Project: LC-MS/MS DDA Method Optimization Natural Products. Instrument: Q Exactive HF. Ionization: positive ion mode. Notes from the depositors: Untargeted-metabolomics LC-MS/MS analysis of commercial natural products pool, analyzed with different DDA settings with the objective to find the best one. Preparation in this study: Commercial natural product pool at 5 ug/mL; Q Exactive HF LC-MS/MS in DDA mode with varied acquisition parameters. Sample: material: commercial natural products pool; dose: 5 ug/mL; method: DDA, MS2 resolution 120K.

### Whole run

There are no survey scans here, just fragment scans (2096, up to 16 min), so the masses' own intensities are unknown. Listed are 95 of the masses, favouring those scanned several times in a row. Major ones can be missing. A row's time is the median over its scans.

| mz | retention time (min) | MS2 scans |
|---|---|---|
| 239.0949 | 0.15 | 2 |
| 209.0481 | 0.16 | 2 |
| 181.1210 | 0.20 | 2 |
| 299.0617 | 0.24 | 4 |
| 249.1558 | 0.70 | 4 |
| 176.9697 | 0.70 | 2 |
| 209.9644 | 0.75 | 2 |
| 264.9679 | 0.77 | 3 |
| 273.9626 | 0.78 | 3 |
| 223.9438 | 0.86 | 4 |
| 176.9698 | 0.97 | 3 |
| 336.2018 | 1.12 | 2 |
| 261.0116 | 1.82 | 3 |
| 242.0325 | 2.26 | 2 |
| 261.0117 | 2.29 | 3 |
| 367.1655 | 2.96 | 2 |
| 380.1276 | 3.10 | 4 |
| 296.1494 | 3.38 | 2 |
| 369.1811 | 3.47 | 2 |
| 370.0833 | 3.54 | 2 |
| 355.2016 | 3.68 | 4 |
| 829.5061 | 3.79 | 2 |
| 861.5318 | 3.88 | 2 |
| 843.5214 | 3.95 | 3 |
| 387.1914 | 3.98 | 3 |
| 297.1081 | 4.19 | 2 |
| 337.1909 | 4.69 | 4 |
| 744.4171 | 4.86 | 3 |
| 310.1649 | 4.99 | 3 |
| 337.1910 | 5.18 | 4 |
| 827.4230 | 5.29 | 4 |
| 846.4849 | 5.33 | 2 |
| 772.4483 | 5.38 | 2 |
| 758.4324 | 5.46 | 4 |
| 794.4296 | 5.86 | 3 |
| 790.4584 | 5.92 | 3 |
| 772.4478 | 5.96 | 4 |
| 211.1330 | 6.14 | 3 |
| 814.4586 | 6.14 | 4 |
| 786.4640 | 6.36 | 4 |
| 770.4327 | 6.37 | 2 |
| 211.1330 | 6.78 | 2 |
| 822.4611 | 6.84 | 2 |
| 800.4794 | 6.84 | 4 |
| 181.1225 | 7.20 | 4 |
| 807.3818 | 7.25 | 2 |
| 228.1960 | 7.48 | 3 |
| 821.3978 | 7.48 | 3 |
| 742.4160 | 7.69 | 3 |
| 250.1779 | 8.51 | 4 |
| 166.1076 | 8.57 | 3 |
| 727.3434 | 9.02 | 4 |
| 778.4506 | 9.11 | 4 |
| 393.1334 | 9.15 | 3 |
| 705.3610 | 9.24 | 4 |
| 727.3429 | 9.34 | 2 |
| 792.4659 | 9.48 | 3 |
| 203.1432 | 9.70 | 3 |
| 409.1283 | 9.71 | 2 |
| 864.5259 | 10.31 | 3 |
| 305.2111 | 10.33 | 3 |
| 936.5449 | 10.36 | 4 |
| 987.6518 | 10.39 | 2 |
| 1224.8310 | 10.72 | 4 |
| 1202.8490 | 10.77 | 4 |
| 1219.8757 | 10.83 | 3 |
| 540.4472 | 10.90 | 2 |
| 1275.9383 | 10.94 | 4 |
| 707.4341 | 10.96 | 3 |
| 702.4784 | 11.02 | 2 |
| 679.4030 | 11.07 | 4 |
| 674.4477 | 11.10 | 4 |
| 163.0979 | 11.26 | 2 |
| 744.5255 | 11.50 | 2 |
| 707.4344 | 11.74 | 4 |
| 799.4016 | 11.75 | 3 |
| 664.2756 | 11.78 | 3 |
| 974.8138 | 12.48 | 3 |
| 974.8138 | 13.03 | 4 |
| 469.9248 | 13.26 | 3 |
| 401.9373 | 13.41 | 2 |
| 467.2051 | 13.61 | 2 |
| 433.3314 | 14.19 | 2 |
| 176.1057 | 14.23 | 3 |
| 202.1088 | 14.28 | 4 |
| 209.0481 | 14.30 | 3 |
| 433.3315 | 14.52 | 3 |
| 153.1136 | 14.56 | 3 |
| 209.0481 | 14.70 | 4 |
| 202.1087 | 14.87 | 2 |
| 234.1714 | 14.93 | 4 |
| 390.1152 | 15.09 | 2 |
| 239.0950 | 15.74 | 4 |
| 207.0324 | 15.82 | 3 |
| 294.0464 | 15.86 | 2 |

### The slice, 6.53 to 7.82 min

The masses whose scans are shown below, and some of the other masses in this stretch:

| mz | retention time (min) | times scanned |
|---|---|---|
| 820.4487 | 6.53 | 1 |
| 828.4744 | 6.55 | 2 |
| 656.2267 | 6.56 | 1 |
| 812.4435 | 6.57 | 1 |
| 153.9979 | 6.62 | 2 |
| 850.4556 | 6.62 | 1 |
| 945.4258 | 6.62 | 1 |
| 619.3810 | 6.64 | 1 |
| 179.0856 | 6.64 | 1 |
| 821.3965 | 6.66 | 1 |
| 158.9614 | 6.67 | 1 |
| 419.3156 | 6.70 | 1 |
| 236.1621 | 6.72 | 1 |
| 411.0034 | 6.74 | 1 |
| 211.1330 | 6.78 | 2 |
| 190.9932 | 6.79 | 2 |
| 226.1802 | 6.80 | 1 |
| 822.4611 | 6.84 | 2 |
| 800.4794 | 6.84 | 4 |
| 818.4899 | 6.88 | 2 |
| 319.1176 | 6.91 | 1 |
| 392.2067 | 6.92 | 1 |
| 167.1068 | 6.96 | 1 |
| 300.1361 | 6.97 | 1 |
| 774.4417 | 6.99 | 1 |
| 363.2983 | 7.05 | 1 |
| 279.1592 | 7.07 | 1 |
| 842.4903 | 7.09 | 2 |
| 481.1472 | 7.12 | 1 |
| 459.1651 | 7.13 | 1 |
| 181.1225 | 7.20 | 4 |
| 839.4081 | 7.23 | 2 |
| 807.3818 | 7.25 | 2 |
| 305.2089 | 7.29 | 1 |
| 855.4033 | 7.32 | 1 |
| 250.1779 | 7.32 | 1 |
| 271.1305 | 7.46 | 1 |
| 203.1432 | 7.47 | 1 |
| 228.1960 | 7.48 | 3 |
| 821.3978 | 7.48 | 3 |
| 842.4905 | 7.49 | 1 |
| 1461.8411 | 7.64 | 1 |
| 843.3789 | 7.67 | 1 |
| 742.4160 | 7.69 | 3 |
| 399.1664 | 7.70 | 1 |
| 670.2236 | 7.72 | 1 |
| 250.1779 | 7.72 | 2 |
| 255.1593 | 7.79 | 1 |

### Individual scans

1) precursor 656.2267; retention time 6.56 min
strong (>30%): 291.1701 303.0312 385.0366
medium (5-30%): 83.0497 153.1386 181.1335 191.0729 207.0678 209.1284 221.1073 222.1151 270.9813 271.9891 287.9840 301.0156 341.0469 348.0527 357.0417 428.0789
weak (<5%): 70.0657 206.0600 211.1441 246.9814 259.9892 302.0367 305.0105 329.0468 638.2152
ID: Small ions: 153.1386 C9H17N2+, 83.0497 C5H7O+. No formula scored well. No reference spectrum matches.

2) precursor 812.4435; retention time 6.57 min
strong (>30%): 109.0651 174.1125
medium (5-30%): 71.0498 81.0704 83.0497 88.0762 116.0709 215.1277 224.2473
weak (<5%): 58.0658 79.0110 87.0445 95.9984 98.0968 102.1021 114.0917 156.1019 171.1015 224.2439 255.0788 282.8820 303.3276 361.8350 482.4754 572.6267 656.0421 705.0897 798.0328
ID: Tentatively Midecamycin A3, CCC(=O)OC1CC(=O)OC(C)CC=CC=CC(=O)C(C)CC(CC=O)C(OC2OC(C)C(OC3CC(C)(O)C(OC(=O)CC)C(C)O3)C(N(C)C)C2O)C1OC or a related isomer (C41H65NO15, [M+H]+). Estimated probability 0.52.
Annotated peaks:
71.0498 C4H7O+
81.0704 C6H9+
83.0497 C5H7O+
88.0762 C4H10NO+
109.0651 C7H9O+
116.0709 C5H10NO2+
174.1125 C8H16NO3+
215.1277 C11H19O4+

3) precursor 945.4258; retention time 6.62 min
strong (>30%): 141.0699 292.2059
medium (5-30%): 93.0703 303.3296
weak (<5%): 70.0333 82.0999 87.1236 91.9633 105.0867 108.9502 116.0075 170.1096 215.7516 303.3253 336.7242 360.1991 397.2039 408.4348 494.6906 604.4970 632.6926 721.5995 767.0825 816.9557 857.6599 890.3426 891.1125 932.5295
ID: Small ions: 141.0699 C11H9+, 93.0703 C7H9+. No formula scored well. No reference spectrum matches.

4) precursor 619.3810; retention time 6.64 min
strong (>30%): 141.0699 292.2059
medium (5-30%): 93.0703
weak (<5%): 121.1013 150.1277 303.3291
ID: Small ions: 141.0699 C11H9+, 93.0703 C7H9+. No formula scored well. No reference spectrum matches.

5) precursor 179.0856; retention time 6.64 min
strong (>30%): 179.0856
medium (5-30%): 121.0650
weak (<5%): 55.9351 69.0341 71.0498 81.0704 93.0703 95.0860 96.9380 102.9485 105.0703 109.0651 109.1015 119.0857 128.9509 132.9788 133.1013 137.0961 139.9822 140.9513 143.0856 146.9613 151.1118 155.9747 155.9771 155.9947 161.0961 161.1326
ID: Ion formula probably C14H11+. May be an in-source fragment.

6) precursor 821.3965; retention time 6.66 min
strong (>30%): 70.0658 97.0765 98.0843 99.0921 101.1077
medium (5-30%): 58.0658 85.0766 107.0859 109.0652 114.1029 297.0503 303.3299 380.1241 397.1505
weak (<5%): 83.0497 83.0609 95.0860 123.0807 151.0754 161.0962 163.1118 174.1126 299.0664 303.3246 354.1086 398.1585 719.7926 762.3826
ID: Tentatively COC1C=COC2(C)Oc3c(C)c(O)c4c(c3C2=O)C(=O)C(C=NN2CCN(C)CC2)=C(NC(=O)C(C)=CC=CC(C)C(O)C(C)C(O)C(C)C(OC(C)=O)C1C)C4=O (C43H56N4O12, [M+H]+). Estimated probability 0.64. Likely class: Naphthofurans.
Annotated peaks:
58.0658 C3H8N+
70.0658 C4H8N+
83.0497 C5H7O+
83.0609 C4H7N2+
85.0766 C4H9N2+
95.0860 C7H11+
97.0765 C5H9N2+
99.0921 C5H11N2+
101.1077 C5H13N2+
107.0859 C8H11+
109.0652 C7H9O+
114.1029 C5H12N3+
151.0754 C9H11O2+
297.0503 C15H9N2O5+
299.0664 C15H11N2O5+
380.1241 C20H18N3O5+
Structure candidates for C43H56N4O12 [M+H]+, most likely first:
COC1C=COC2(C)Oc3c(C)c(O)c4c(c3C2=O)C(=O)C(C=NN2CCN(C)CC2)=C(NC(=O)C(C)=CC=CC(C)C(O)C(C)C(O)C(C)C(OC(C)=O)C1C)C4=O, p=0.64
none of these, p=0.36

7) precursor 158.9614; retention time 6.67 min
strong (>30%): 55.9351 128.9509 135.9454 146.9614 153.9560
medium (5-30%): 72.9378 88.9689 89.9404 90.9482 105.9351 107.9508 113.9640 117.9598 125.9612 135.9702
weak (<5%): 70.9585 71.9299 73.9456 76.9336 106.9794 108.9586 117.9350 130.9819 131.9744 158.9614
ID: Likely salt cluster ion. Estimated probability 0.80.

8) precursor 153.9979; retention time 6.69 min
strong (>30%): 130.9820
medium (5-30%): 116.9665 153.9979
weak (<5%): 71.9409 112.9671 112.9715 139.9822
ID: Likely inorganic or metal-containing ion. Estimated probability 0.80.

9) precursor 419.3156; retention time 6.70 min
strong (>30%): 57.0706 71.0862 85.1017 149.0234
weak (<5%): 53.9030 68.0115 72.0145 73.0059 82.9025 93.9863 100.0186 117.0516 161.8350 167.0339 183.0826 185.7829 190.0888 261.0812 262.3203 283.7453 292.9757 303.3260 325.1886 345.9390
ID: C26H43O4+; most likely C26H42O4 as [M+H]+. No structure assigned. Estimated probability 0.96.
Annotated peaks:
57.0706 C4H9+
71.0862 C5H11+
85.1017 C6H13+
149.0234 C8H5O3+
167.0339 C8H7O4+

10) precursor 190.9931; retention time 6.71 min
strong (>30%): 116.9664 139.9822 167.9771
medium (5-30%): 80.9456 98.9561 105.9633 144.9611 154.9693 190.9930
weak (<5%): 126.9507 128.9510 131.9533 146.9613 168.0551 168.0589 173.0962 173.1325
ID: Likely inorganic or metal-containing ion. Estimated probability 0.80.

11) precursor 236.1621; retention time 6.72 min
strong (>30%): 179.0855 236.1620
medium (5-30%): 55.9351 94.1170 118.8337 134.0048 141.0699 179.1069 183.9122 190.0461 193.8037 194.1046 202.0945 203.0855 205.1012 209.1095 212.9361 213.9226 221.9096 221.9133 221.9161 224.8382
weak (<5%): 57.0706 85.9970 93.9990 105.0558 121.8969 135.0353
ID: Likely inorganic or metal-containing ion. A better scan would help confirm this. Estimated probability 0.78.

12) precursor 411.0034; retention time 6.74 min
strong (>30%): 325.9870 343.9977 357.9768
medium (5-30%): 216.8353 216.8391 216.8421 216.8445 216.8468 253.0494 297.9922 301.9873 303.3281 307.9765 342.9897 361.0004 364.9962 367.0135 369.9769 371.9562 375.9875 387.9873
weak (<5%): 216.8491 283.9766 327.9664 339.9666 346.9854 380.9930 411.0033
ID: Likely inorganic or metal-containing ion. Estimated probability 0.80.

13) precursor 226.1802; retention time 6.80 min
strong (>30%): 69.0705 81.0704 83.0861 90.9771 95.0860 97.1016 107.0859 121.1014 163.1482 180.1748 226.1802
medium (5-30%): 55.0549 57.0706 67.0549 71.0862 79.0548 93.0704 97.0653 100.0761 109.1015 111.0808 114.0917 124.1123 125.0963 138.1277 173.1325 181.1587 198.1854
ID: Ion formula C13H24NO2+; adduct and structure open. Estimated probability 1.00.
Annotated peaks:
55.0549 C4H7+
57.0706 C4H9+
67.0549 C5H7+
69.0705 C5H9+
71.0862 C5H11+
79.0548 C6H7+
81.0704 C6H9+
83.0861 C6H11+
93.0704 C7H9+
95.0860 C7H11+
97.0653 C6H9O+
97.1016 C7H13+
100.0761 C5H10NO+
107.0859 C8H11+
109.1015 C8H13+
111.0808 C7H11O+
114.0917 C6H12NO+
121.1014 C9H13+
124.1123 C8H14N+
125.0963 C8H13O+
138.1277 C9H16N+ (loss of C4H8O2)
163.1482 C12H19+ (loss of CH5NO2)
173.1325 C13H17+ (loss of 2 H2O + NH3)
180.1748 C12H22N+ (loss of CH2O2)
181.1587 C12H21O+ (loss of CH3NO)
198.1854 C12H24NO+ (loss of CO)
226.1802 C13H24NO2+ precursor

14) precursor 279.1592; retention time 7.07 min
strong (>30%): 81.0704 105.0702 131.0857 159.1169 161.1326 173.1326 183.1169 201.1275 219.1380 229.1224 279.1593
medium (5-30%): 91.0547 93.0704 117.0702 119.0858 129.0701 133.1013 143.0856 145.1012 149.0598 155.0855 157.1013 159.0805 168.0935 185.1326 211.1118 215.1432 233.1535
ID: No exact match. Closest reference: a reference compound, C=C1C(=O)OC2C1CCC(C)C(CCC(=O)O)C2(C)O ([M+H-H2O]+ 265.1434), shifted by +14.0157 (+CH2). That gives C16H23O4+. The scaffold is a hypothesis.
Annotated peaks:
81.0704 C6H9+
91.0547 C7H7+
93.0704 C7H9+
105.0702 C8H9+
117.0702 C9H9+
119.0858 C9H11+
129.0701 C10H9+
131.0857 C10H11+
133.1013 C10H13+
143.0856 C11H11+
145.1012 C11H13+
157.1013 C12H13+
159.0805 C11H11O+
159.1169 C12H15+
161.1326 C12H17+
168.0935 C13H12+•
173.1326 C13H17+
183.1169 C14H15+
201.1275 C14H17O+ (loss of C2H6O3)
211.1118 C15H15O+
215.1432 C15H19O+ (loss of CH2O2 + H2O)
219.1380 C14H19O2+ (loss of C2H4O2)
229.1224 C15H17O2+
233.1535 C15H21O2+ (loss of CH2O2)
279.1593 C16H23O4+ precursor

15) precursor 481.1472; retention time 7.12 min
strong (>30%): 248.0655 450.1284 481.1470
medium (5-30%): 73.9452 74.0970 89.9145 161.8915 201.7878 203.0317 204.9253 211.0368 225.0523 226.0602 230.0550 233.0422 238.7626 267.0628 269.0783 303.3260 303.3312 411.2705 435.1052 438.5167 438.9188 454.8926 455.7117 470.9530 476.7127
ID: C24H26NaO9+; most likely C24H26O9 as [M+Na]+. No structure assigned. Estimated probability 0.92.
Annotated peaks:
203.0317 C9H8NaO4+
211.0368 C11H8NaO3+
225.0523 C12H10NaO3+
226.0602 C12H11NaO3+•
230.0550 C11H11NaO4+•
233.0422 C10H10NaO5+
248.0655 C11H13NaO5+•
267.0628 C14H12NaO4+
269.0783 C14H14NaO4+
435.1052 C22H20NaO8+ (loss of C2H6O)
450.1284 C23H23NaO8+•
481.1470 C24H26NaO9+ precursor

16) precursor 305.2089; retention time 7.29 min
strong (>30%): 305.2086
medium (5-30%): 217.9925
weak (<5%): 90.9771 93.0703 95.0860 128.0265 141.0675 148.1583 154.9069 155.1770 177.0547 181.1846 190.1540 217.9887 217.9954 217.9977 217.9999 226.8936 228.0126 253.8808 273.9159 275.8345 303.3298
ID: Small ions: 95.0860 C7H11+, 93.0703 C7H9+. No formula scored well. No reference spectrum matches.

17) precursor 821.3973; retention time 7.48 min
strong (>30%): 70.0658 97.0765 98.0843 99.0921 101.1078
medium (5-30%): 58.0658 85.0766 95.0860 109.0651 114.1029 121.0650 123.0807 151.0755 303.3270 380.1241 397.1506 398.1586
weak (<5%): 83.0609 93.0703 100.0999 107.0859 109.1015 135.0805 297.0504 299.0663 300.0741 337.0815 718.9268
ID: Tentatively COC1C=COC2(C)Oc3c(C)c(O)c4c(c3C2=O)C(=O)C(C=NN2CCN(C)CC2)=C(NC(=O)C(C)=CC=CC(C)C(O)C(C)C(O)C(C)C(OC(C)=O)C1C)C4=O (C43H56N4O12, [M+H]+). Estimated probability 0.64.
Annotated peaks:
58.0658 C3H8N+
70.0658 C4H8N+
83.0609 C4H7N2+
85.0766 C4H9N2+
95.0860 C7H11+
97.0765 C5H9N2+
99.0921 C5H11N2+
101.1078 C5H13N2+
109.0651 C7H9O+
114.1029 C5H12N3+
121.0650 C8H9O+
123.0807 C8H11O+
135.0805 C9H11O+
151.0755 C9H11O2+
297.0504 C15H9N2O5+
299.0663 C15H11N2O5+
380.1241 C20H18N3O5+
Structure candidates for C43H56N4O12 [M+H]+, most likely first:
COC1C=COC2(C)Oc3c(C)c(O)c4c(c3C2=O)C(=O)C(C=NN2CCN(C)CC2)=C(NC(=O)C(C)=CC=CC(C)C(O)C(C)C(O)C(C)C(OC(C)=O)C1C)C4=O, p=0.64
none of these, p=0.36

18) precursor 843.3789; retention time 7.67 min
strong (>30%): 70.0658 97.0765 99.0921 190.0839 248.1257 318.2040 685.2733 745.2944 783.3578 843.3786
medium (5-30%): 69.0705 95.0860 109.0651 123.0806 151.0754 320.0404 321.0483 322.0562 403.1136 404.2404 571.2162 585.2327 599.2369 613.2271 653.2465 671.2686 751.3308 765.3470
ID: C43H56N4NaO12+; most likely C43H56N4O12 as [M+Na]+. No structure assigned. Estimated probability 0.98.
Annotated peaks:
69.0705 C5H9+
70.0658 C4H8N+
95.0860 C7H11+
97.0765 C5H9N2+
99.0921 C5H11N2+
109.0651 C7H9O+
123.0806 C8H11O+
151.0754 C9H11O2+
190.0839 C9H13NNaO2+
248.1257 C12H19NNaO3+
318.2040 C17H29NNaO3+
320.0404 C14H10NO8+
321.0483 C15H10N2NaO5+
322.0562 C14H12NO8+
403.1136 C19H19N2O8+
671.2686 C34H40N4NaO9+
745.2944 C38H46N2NaO12+ (loss of C5H10N2)
751.3308 C40H48N4NaO9+ (loss of C3H8O3)
765.3470 C41H50N4NaO9+ (loss of C2H6O3)
783.3578 C41H52N4NaO10+ (loss of C2H4O2)
843.3786 C43H56N4NaO12+ precursor

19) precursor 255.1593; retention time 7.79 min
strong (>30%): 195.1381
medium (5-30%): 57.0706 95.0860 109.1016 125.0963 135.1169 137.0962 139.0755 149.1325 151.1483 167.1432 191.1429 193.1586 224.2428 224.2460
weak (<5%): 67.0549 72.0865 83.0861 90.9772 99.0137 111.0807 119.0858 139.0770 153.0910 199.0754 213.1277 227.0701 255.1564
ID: C14H23O4+; most likely C14H22O4 as [M+H]+. No structure assigned. Estimated probability 0.88.
Annotated peaks:
57.0706 C4H9+
95.0860 C7H11+
109.1016 C8H13+
125.0963 C8H13O+
135.1169 C10H15+
137.0962 C9H13O+
139.0755 C8H11O2+
149.1325 C11H17+
151.1483 C11H19+
153.0910 C9H13O2+
167.1432 C11H19O+ (loss of C3H4O3)
191.1429 C13H19O+ (loss of CH2O2 + H2O)
193.1586 C13H21O+ (loss of CH2O3)
195.1381 C12H19O2+ (loss of C2H4O2)
255.1564 C14H23O4+ precursor

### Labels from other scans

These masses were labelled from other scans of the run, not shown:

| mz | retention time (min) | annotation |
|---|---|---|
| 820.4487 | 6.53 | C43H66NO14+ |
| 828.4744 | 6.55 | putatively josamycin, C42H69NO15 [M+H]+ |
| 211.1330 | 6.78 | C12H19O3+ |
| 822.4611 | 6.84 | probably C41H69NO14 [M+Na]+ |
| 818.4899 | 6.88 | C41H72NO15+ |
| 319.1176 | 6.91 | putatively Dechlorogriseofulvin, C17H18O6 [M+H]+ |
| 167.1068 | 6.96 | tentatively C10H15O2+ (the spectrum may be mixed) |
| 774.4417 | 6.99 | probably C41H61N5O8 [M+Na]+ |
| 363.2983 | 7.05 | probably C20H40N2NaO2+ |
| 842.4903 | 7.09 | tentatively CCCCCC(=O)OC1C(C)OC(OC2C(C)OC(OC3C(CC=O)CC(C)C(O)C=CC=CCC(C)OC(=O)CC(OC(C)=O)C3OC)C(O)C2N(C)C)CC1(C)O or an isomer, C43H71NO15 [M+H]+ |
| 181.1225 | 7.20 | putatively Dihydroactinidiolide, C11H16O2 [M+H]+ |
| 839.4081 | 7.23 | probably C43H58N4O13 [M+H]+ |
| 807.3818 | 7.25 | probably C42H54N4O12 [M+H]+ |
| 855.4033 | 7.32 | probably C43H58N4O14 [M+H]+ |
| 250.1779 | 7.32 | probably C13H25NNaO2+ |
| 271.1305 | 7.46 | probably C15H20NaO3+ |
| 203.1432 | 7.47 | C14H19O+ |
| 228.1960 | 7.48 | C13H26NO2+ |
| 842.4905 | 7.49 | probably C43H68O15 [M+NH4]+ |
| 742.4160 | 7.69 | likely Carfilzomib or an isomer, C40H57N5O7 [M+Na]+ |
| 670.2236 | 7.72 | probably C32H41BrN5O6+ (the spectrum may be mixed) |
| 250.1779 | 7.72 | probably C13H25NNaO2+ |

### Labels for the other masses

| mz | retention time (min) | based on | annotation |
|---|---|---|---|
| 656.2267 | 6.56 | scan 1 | no label |
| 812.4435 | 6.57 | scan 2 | tentatively Midecamycin A3 or an isomer, C41H65NO15 [M+H]+ |
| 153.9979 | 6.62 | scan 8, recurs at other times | probably an inorganic or metal-containing ion (perhaps background, or a peak's tail) |
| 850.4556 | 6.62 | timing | probably [M+Na]+ of the molecule that gives 828.4744 (putatively josamycin) |
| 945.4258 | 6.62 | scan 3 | no label |
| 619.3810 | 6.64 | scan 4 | no label |
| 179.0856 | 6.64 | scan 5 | tentatively C14H11+ |
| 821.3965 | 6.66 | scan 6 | tentatively COC1C=COC2(C)Oc3c(C)c(O)c4c(c3C2=O)C(=O)C(C=NN2CCN(C)CC2)=C(NC(=O)C(C)=CC=CC(C)C(O)C(C)C(O)C(C)C(OC(C)=O)C1C)C4=O, C43H56N4O12 [M+H]+ |
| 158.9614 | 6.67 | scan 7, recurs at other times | probably a salt cluster ion (perhaps background, or a peak's tail) |
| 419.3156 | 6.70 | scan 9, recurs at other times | probably C26H42O4 [M+H]+ (perhaps background, or a peak's tail) |
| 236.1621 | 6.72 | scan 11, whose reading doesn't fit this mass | no label |
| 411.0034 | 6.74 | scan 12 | probably an inorganic or metal-containing ion |
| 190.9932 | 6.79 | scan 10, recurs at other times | probably an inorganic or metal-containing ion (perhaps background, or a peak's tail) |
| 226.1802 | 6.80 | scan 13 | C13H24NO2+ |
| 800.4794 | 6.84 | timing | probably [M+H]+ of the molecule that gives 822.4611 (C41H69NO14) |
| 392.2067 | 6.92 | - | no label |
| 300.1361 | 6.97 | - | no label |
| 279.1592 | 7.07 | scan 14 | C16H23O4+ |
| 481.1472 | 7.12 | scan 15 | probably C24H26O9 [M+Na]+ |
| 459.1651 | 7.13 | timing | probably [M+H]+ of the molecule that gives 481.1472 (C24H26O9) |
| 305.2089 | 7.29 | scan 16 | no label |
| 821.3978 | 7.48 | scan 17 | tentatively COC1C=COC2(C)Oc3c(C)c(O)c4c(c3C2=O)C(=O)C(C=NN2CCN(C)CC2)=C(NC(=O)C(C)=CC=CC(C)C(O)C(C)C(O)C(C)C(OC(C)=O)C1C)C4=O, C43H56N4O12 [M+H]+ |
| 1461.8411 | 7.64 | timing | probably [2M+Na]+ of the molecule that gives 742.4160 (likely Carfilzomib or an isomer) |
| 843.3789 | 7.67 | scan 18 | probably C43H56N4O12 [M+Na]+ |
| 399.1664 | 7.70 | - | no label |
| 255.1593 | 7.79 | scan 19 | probably C14H22O4 [M+H]+ |

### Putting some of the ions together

- At 6.55 min, 2 masses probably come from one molecule, putatively josamycin (C42H69NO15): 828.4744 [M+H]+ and 850.4556 [M+Na]+.
- At 6.84 min, 2 masses probably come from one molecule, C41H69NO14: 822.4611 [M+Na]+ and 800.4794 [M+H]+.
- At 7.12 min, 2 masses probably come from one molecule, C24H26O9: 481.1472 [M+Na]+ and 459.1651 [M+H]+.
- At 7.69 min, 2 masses probably come from one molecule, likely Carfilzomib or an isomer (C40H57N5O7): 742.4160 [M+Na]+ and 1461.8411 [2M+Na]+.